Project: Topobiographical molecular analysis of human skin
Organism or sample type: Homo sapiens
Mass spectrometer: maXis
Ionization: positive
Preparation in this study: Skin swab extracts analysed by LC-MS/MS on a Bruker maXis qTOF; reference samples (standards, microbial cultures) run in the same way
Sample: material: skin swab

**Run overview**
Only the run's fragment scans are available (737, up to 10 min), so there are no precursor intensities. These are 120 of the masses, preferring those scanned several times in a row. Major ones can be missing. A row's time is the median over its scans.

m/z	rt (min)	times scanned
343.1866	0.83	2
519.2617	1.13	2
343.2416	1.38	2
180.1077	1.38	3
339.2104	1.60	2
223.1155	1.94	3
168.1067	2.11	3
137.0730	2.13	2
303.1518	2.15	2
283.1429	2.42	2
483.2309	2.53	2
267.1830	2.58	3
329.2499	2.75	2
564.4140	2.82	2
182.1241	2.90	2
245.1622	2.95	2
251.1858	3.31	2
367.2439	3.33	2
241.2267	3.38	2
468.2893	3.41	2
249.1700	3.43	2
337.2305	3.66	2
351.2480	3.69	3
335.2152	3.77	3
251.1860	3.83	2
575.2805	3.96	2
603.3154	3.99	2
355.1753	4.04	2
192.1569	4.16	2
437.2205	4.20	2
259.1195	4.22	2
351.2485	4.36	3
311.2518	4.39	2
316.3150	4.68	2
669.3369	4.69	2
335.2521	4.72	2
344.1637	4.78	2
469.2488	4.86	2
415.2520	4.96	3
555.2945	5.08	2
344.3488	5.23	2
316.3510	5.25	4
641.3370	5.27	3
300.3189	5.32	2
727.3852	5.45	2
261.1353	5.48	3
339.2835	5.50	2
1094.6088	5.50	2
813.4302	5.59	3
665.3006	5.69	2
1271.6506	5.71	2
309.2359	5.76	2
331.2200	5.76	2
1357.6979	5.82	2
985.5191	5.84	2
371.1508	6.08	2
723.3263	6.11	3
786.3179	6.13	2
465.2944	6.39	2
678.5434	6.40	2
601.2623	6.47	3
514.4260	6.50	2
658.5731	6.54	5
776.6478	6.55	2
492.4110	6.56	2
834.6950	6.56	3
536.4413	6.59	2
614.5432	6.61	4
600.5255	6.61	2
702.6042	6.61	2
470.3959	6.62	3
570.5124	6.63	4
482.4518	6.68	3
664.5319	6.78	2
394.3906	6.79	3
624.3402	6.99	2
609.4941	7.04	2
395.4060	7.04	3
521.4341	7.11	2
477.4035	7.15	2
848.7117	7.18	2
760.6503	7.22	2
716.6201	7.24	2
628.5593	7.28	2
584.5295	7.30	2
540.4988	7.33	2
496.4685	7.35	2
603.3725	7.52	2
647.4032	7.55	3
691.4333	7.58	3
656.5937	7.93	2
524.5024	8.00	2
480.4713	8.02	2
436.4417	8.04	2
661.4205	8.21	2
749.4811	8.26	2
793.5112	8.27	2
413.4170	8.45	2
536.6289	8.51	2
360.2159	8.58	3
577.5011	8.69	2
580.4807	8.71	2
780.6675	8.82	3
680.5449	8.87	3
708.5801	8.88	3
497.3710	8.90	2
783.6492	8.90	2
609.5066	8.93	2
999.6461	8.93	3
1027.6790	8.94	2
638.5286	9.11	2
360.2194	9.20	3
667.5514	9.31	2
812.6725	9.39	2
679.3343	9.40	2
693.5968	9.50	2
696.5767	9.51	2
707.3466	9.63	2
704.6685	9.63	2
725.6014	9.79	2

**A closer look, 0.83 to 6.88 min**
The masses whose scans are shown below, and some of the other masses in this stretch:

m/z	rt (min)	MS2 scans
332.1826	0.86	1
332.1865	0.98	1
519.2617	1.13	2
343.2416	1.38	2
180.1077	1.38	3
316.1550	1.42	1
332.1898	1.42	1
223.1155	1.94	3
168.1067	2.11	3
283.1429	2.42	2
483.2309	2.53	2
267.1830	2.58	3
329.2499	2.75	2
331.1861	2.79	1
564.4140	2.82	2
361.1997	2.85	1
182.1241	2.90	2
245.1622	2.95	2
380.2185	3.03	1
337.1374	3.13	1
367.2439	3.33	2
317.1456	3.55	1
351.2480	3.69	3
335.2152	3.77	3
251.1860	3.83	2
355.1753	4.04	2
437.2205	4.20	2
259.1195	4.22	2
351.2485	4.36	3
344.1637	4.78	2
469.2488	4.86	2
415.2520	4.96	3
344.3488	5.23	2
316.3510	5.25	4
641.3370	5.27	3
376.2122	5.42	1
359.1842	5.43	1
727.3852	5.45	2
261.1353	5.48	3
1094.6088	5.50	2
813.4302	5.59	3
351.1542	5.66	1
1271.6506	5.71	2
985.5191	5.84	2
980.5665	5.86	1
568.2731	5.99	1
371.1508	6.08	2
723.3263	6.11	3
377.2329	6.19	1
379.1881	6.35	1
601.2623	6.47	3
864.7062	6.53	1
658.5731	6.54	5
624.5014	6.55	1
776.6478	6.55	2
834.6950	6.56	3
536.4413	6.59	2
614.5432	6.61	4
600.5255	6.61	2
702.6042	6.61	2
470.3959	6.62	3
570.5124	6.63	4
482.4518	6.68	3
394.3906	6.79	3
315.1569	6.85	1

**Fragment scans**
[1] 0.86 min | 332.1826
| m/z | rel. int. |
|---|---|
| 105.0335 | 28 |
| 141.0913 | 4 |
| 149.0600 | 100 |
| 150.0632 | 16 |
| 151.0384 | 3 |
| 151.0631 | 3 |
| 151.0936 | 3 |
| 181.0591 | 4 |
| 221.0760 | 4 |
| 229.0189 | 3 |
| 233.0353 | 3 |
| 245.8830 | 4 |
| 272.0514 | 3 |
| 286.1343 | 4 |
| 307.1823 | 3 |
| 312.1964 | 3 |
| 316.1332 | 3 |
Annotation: Ion formula probably C19H26NO4+. A better scan would help confirm this. (p = 0.70).
Fragment ions:
- 105.0335 C7H5O+
- 149.0600 C9H9O2+ (loss of C10H17NO2)

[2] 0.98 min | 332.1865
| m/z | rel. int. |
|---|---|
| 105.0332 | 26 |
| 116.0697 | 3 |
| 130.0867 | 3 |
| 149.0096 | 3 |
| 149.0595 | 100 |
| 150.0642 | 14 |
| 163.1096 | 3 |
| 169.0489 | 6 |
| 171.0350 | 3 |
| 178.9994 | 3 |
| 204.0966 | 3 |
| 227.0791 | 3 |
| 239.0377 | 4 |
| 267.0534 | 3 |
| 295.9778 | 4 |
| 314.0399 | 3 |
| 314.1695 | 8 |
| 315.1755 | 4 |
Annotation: Ion formula probably C19H26NO4+. (p = 0.76). Likely class: Benzene and substituted derivatives.
Fragment ions:
- 105.0332 C7H5O+
- 149.0595 C9H9O2+ (loss of C10H17NO2)
- 169.0489 C8H9O4+ (loss of C11H17N)

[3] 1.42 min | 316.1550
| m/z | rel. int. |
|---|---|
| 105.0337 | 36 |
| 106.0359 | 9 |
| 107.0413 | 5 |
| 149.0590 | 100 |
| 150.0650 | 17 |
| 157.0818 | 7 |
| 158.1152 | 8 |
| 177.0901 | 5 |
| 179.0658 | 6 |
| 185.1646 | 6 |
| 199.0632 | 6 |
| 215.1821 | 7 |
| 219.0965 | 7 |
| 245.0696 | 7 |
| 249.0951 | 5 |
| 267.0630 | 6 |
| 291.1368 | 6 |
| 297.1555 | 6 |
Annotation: Ion formula probably C18H22NO4+. A better scan would help confirm this. (p = 0.67).
Fragment ions:
- 105.0337 C7H5O+
- 149.0590 C9H9O2+ (loss of C9H13NO2)
- 158.1152 C8H16NO2+ (loss of C10H6O2)
- 177.0901 C11H13O2+ (loss of C7H9NO2)

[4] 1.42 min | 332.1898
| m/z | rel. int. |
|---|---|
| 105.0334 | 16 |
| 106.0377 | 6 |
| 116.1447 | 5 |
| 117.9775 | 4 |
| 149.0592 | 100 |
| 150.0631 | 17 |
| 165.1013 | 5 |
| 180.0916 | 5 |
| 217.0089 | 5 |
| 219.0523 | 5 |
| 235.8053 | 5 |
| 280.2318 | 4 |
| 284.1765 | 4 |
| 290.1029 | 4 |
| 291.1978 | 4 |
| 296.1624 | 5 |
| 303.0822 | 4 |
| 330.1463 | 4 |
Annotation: Ion formula probably C19H26NO4+. (p = 0.76). Likely class: Benzene and substituted derivatives.
Fragment ions:
- 105.0334 C7H5O+
- 149.0592 C9H9O2+ (loss of C10H17NO2)
- 296.1624 C19H22NO2+ (loss of 2 H2O)

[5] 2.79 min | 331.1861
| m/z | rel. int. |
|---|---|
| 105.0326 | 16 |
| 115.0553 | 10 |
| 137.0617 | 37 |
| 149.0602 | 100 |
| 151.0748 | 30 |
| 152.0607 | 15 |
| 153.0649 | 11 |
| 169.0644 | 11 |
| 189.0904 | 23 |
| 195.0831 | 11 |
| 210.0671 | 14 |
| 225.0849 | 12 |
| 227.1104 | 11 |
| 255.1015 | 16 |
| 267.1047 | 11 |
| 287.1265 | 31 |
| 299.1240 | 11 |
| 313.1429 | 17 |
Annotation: Ion formula probably C18H28NaO4+. Another ion of the same compound would help confirm this. (p = 0.59).
Fragment ions:
- 105.0326 C7H5O+
- 115.0553 C9H7+
- 149.0602 C9H9O2+ (loss of C9H19NaO2)
- 151.0748 C9H11O2+ (loss of C9H17NaO2)
- 169.0644 C12H9O+
- 189.0904 C12H13O2+
- 287.1265 C15H20NaO4+ (loss of C3H8)

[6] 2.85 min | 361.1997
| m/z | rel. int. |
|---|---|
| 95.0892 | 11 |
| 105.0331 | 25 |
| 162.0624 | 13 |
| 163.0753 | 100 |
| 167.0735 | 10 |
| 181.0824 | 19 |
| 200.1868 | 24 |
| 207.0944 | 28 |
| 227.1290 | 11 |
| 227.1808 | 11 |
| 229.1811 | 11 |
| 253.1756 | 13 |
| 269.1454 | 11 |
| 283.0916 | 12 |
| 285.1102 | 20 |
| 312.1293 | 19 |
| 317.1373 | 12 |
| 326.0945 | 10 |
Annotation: Ion formula probably C21H29O5+. A better scan would help confirm this. (p = 0.75).
Fragment ions:
- 105.0331 C7H5O+
- 163.0753 C10H11O2+ (loss of C11H18O3)
- 227.1290 C12H19O4+ (loss of C9H10O)
- 227.1808 C17H23+ (loss of C4H6O5)
- 229.1811 C13H25O3+ (loss of C8H4O2)
- 253.1756 C15H25O3+ (loss of C6H4O2)
- 317.1373 C18H21O5+ (loss of C3H8)

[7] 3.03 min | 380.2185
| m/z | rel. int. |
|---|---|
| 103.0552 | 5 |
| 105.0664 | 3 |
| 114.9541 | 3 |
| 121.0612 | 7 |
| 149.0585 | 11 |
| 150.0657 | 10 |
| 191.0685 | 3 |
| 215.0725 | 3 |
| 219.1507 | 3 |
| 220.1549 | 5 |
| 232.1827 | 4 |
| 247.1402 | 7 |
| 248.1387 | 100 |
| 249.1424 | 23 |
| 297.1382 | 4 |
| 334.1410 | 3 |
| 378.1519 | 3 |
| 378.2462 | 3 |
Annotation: Ion formula probably C19H30N3O5+. (p = 0.82).
Fragment ions:
- 103.0552 C8H7+
- 121.0612 C3H9N2O3+
- 149.0585 C9H9O2+
- 150.0657 C7H8N3O+
- 220.1549 C10H22NO4+ (loss of C9H8N2O)
- 248.1387 C13H18N3O2+ (loss of C6H12O3)

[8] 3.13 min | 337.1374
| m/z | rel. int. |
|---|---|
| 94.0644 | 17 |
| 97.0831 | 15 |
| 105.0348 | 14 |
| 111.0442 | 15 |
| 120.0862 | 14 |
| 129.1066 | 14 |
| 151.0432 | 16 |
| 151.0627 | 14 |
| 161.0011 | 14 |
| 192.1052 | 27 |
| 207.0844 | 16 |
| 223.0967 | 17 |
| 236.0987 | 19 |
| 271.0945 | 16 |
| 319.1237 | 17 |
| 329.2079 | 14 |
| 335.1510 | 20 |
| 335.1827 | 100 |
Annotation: Ion formula probably C19H22NaO4+. Another ion of the same compound would help confirm this.

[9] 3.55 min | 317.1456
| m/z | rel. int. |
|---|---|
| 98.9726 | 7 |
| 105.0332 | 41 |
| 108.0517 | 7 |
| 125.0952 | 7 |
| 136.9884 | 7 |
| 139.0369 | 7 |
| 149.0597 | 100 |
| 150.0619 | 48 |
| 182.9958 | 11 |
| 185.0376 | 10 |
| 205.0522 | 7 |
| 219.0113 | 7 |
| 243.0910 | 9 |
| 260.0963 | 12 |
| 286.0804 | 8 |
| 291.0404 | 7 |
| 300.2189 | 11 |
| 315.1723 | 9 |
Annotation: Ion formula probably C17H21N2O4+. A better scan would help confirm this. (p = 0.68).
Fragment ions:
- 105.0332 C7H5O+
- 125.0952 C8H13O+ (loss of C9H8N2O3)
- 139.0369 C7H7O3+ (loss of C10H14N2O)
- 149.0597 C9H9O2+ (loss of C8H12N2O2)

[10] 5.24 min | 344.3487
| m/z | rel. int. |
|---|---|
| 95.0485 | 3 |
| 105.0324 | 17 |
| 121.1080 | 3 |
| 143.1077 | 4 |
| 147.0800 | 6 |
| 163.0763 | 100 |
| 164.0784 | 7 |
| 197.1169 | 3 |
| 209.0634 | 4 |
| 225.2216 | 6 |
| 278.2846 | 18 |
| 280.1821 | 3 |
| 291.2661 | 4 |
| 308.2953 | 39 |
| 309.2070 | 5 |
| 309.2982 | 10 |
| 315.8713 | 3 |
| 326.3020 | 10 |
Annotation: Ion formula probably C21H46NO2+. A better scan would help confirm this.

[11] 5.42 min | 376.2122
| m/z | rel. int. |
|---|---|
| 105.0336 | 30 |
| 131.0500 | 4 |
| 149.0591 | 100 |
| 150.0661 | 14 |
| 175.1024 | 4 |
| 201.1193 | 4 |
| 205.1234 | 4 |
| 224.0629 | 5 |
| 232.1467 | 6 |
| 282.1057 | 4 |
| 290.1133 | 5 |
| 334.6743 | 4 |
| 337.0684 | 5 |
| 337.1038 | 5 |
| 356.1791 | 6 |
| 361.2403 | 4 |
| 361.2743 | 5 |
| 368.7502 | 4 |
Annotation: Ion formula probably C21H30NO5+. (p = 0.73).
Fragment ions:
- 105.0336 C7H5O+
- 149.0591 C9H9O2+
- 205.1234 C13H17O2+ (loss of C8H13NO3)

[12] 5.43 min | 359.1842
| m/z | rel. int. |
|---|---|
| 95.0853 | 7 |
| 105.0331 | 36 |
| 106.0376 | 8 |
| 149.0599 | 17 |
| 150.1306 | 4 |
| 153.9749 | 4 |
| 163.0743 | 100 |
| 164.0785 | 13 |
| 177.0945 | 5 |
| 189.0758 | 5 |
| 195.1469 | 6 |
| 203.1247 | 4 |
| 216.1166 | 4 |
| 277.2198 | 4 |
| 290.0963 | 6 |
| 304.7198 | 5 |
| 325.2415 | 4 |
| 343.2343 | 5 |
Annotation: Ion formula probably C21H27O5+. (p = 0.60).
Fragment ions:
- 95.0853 C7H11+
- 105.0331 C7H5O+
- 149.0599 C9H9O2+
- 163.0743 C10H11O2+ (loss of C11H16O3)
- 189.0758 C8H13O5+ (loss of C13H14)
- 203.1247 C10H19O4+ (loss of C11H8O)
Chance of each structure for C21H26O5 [M+H]+:
- Virolin, CC=Cc1ccc(OC(C)C(O)c2ccc(OC)c(OC)c2)c(OC)c1 0.14
- not listed 0.86

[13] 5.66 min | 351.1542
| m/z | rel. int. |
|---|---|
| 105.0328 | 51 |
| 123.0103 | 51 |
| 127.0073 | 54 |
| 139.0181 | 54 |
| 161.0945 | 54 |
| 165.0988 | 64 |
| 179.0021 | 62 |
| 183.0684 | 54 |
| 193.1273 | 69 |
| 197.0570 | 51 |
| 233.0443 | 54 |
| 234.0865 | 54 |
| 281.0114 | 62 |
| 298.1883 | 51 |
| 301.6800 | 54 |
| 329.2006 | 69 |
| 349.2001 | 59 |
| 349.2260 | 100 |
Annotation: Ion formula probably C20H24NaO4+. Another ion of the same compound would help confirm this.

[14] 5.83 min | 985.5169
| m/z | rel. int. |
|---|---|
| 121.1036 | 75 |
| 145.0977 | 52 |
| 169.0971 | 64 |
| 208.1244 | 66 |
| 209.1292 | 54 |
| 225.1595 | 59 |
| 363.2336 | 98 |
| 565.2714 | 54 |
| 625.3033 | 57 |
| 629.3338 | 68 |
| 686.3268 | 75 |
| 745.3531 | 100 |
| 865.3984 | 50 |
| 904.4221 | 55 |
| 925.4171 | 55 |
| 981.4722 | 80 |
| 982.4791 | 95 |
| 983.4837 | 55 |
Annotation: Ion formula probably C51H78NaO17+. Another ion of the same compound would help confirm this. (p = 0.72)

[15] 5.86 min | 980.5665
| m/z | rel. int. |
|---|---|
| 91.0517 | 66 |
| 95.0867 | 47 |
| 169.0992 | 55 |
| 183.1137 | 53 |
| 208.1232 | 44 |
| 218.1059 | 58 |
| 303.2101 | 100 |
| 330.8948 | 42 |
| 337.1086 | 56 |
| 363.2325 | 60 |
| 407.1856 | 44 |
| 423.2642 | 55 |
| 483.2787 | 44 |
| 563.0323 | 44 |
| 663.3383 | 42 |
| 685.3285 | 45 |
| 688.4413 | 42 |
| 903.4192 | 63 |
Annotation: Ion formula probably C51H82NO17+. A better scan would help confirm this. (p = 0.73).
Fragment ions:
- 95.0867 C7H11+
- 169.0992 C13H13+
- 183.1137 C14H15+
- 303.2101 C23H27+
- 423.2642 C31H35O+
- 483.2787 C22H43O11+
- 685.3285 C30H53O17+
Chance of each structure for C51H81NO17 [M+H]+:
- CCCCOC(=O)C1C(O)CC2(O)CC(O)CC(O)C(O)CCC(O)CC(O)CC(=O)OC(C)C(C)C(O)C(C)C=CC=CC=CC=CC=CC=CC=CC(OC3OC(C)C(O)C(N)C3O)CC1O2 0.24
- CCCCOC(=O)C1C(O)CC2OC1CC(OC1OC(C)C(O)C(N)C1O)C=CC=CC=CC=CC=CC=CC=CC(C)C(O)C(C)C(C)OC(=O)CC(O)CC(O)CCC(O)C(O)CC(O)C2O 0.06
- not listed 0.70

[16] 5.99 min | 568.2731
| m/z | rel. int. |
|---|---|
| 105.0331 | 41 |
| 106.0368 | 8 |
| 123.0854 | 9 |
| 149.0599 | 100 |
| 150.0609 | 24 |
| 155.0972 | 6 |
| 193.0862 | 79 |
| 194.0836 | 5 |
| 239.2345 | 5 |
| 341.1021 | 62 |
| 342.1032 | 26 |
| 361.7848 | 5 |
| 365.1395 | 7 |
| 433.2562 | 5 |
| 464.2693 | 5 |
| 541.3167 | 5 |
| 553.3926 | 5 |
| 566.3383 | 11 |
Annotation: Ion formula probably C28H42NO11+. (p = 0.56).
Fragment ions:
- 105.0331 C7H5O+
- 149.0599 C9H9O2+
- 193.0862 C11H13O3+
- 239.2345 C16H31O+
- 341.1021 C12H21O11+
- 365.1395 C15H25O10+
- 433.2562 C25H37O6+ (loss of C3H5NO5)

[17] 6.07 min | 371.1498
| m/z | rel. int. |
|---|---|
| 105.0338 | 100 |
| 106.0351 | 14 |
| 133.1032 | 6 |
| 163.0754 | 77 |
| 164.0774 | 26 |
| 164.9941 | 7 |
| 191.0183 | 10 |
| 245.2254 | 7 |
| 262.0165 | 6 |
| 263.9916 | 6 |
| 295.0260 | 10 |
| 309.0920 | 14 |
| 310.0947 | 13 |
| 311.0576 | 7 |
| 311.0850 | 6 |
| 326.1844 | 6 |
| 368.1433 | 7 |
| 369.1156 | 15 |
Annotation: Ion formula probably C21H23O6+. A better scan would help confirm this. (p = 0.83).
Fragment ions:
- 105.0338 C7H5O+
- 163.0754 C10H11O2+

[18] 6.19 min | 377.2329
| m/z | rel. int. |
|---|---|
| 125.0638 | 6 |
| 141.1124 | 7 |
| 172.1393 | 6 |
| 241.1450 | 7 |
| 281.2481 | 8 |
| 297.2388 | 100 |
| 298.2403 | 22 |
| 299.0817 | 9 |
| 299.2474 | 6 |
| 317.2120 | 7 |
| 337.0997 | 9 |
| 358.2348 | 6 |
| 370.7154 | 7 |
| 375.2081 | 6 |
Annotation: Ion formula probably C20H34NaO5+. Another ion of the same compound would help confirm this.

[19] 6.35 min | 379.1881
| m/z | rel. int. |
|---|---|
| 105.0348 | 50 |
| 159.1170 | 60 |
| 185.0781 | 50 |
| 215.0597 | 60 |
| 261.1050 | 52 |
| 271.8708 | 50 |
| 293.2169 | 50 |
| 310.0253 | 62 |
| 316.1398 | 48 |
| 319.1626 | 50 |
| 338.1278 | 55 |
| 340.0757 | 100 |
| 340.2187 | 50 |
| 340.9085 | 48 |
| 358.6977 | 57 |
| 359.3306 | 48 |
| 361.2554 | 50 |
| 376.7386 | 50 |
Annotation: The ion is C22H28NaO4+. Another ion of the same compound would help confirm this.

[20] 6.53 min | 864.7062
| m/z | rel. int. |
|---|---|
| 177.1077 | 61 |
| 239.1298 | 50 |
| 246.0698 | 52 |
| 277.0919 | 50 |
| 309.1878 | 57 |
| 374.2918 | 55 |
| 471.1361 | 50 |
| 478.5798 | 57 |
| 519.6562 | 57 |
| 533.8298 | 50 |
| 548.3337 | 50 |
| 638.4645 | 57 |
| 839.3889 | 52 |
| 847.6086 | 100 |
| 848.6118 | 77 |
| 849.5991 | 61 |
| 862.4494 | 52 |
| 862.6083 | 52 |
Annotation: Ion formula probably C55H94NO6+.

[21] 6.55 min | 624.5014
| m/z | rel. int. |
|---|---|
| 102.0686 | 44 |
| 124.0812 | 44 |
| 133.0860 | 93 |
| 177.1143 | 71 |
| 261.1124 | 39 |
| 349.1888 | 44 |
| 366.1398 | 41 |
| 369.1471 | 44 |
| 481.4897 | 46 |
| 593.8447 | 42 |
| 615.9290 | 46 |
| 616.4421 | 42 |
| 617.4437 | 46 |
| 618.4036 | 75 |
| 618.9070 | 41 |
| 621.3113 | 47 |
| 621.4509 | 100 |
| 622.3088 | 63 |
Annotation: Ion formula probably C33H70NO9+. The call may need more than this one scan.

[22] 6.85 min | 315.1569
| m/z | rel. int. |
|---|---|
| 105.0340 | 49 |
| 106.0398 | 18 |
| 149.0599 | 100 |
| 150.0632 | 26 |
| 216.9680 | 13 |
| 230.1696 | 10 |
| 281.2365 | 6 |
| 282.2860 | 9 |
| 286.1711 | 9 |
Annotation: Ion formula probably C17H24NaO4+. (p = 0.54).
Fragment ions:
- 105.0340 C7H5O+
- 149.0599 C9H9O2+ (loss of C8H15NaO2)
Chance of each structure for C17H24O4 [M+Na]+:
- 2-octanoyloxyethyl benzoate, CCCCCCCC(=O)OCCOC(=O)c1ccccc1 0.20
- 2-(2-ethylhexanoyloxy)ethyl benzoate, CCCCC(CC)C(=O)OCCOC(=O)c1ccccc1 0.05
- not listed 0.75

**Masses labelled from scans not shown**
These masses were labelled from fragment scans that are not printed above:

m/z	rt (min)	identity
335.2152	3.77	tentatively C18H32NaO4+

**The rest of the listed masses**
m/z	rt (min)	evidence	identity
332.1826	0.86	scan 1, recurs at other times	tentatively C19H26NO4+ (perhaps background, or a peak's tail)
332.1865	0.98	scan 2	tentatively C19H26NO4+
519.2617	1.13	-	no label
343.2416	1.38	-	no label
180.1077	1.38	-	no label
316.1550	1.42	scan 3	tentatively C18H22NO4+
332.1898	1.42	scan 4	tentatively C19H26NO4+
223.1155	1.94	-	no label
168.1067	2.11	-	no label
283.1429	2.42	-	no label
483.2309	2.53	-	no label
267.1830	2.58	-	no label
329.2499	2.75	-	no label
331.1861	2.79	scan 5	tentatively C18H28NaO4+
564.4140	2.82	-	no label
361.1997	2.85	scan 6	tentatively C21H29O5+
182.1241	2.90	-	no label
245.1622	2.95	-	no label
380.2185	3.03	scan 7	tentatively C19H30N3O5+
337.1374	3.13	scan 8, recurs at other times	tentatively C19H22NaO4+ (perhaps background, or a peak's tail)
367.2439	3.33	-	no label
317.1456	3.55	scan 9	tentatively C17H21N2O4+
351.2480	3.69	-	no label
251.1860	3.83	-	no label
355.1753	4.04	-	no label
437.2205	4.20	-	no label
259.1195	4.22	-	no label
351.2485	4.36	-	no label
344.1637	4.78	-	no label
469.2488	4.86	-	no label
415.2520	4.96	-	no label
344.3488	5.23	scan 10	tentatively C21H46NO2+
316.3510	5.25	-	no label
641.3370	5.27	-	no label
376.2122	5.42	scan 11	tentatively C21H30NO5+
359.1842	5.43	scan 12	tentatively C21H27O5+
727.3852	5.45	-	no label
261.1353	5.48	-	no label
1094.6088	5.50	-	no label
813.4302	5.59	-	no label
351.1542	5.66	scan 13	tentatively C20H24NaO4+
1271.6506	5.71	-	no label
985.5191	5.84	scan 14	tentatively C51H78NaO17+
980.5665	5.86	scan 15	tentatively C51H82NO17+
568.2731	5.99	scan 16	tentatively C28H42NO11+
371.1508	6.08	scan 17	tentatively C21H23O6+
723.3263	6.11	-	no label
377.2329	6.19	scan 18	tentatively C20H34NaO5+
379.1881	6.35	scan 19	probably C22H28NaO4+
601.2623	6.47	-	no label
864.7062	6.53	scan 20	tentatively C55H94NO6+
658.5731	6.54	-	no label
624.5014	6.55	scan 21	tentatively C33H70NO9+, in a PEG-type series, so probably a contaminant
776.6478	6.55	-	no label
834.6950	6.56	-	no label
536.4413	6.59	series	likely an ethoxylated polymer, one of a series 44.026 Da apart in neutral mass
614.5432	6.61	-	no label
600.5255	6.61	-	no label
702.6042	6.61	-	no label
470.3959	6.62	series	likely an ethoxylated polymer, one of a series 44.026 Da apart in neutral mass
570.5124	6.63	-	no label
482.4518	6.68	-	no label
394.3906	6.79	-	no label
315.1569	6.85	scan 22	tentatively C17H24NaO4+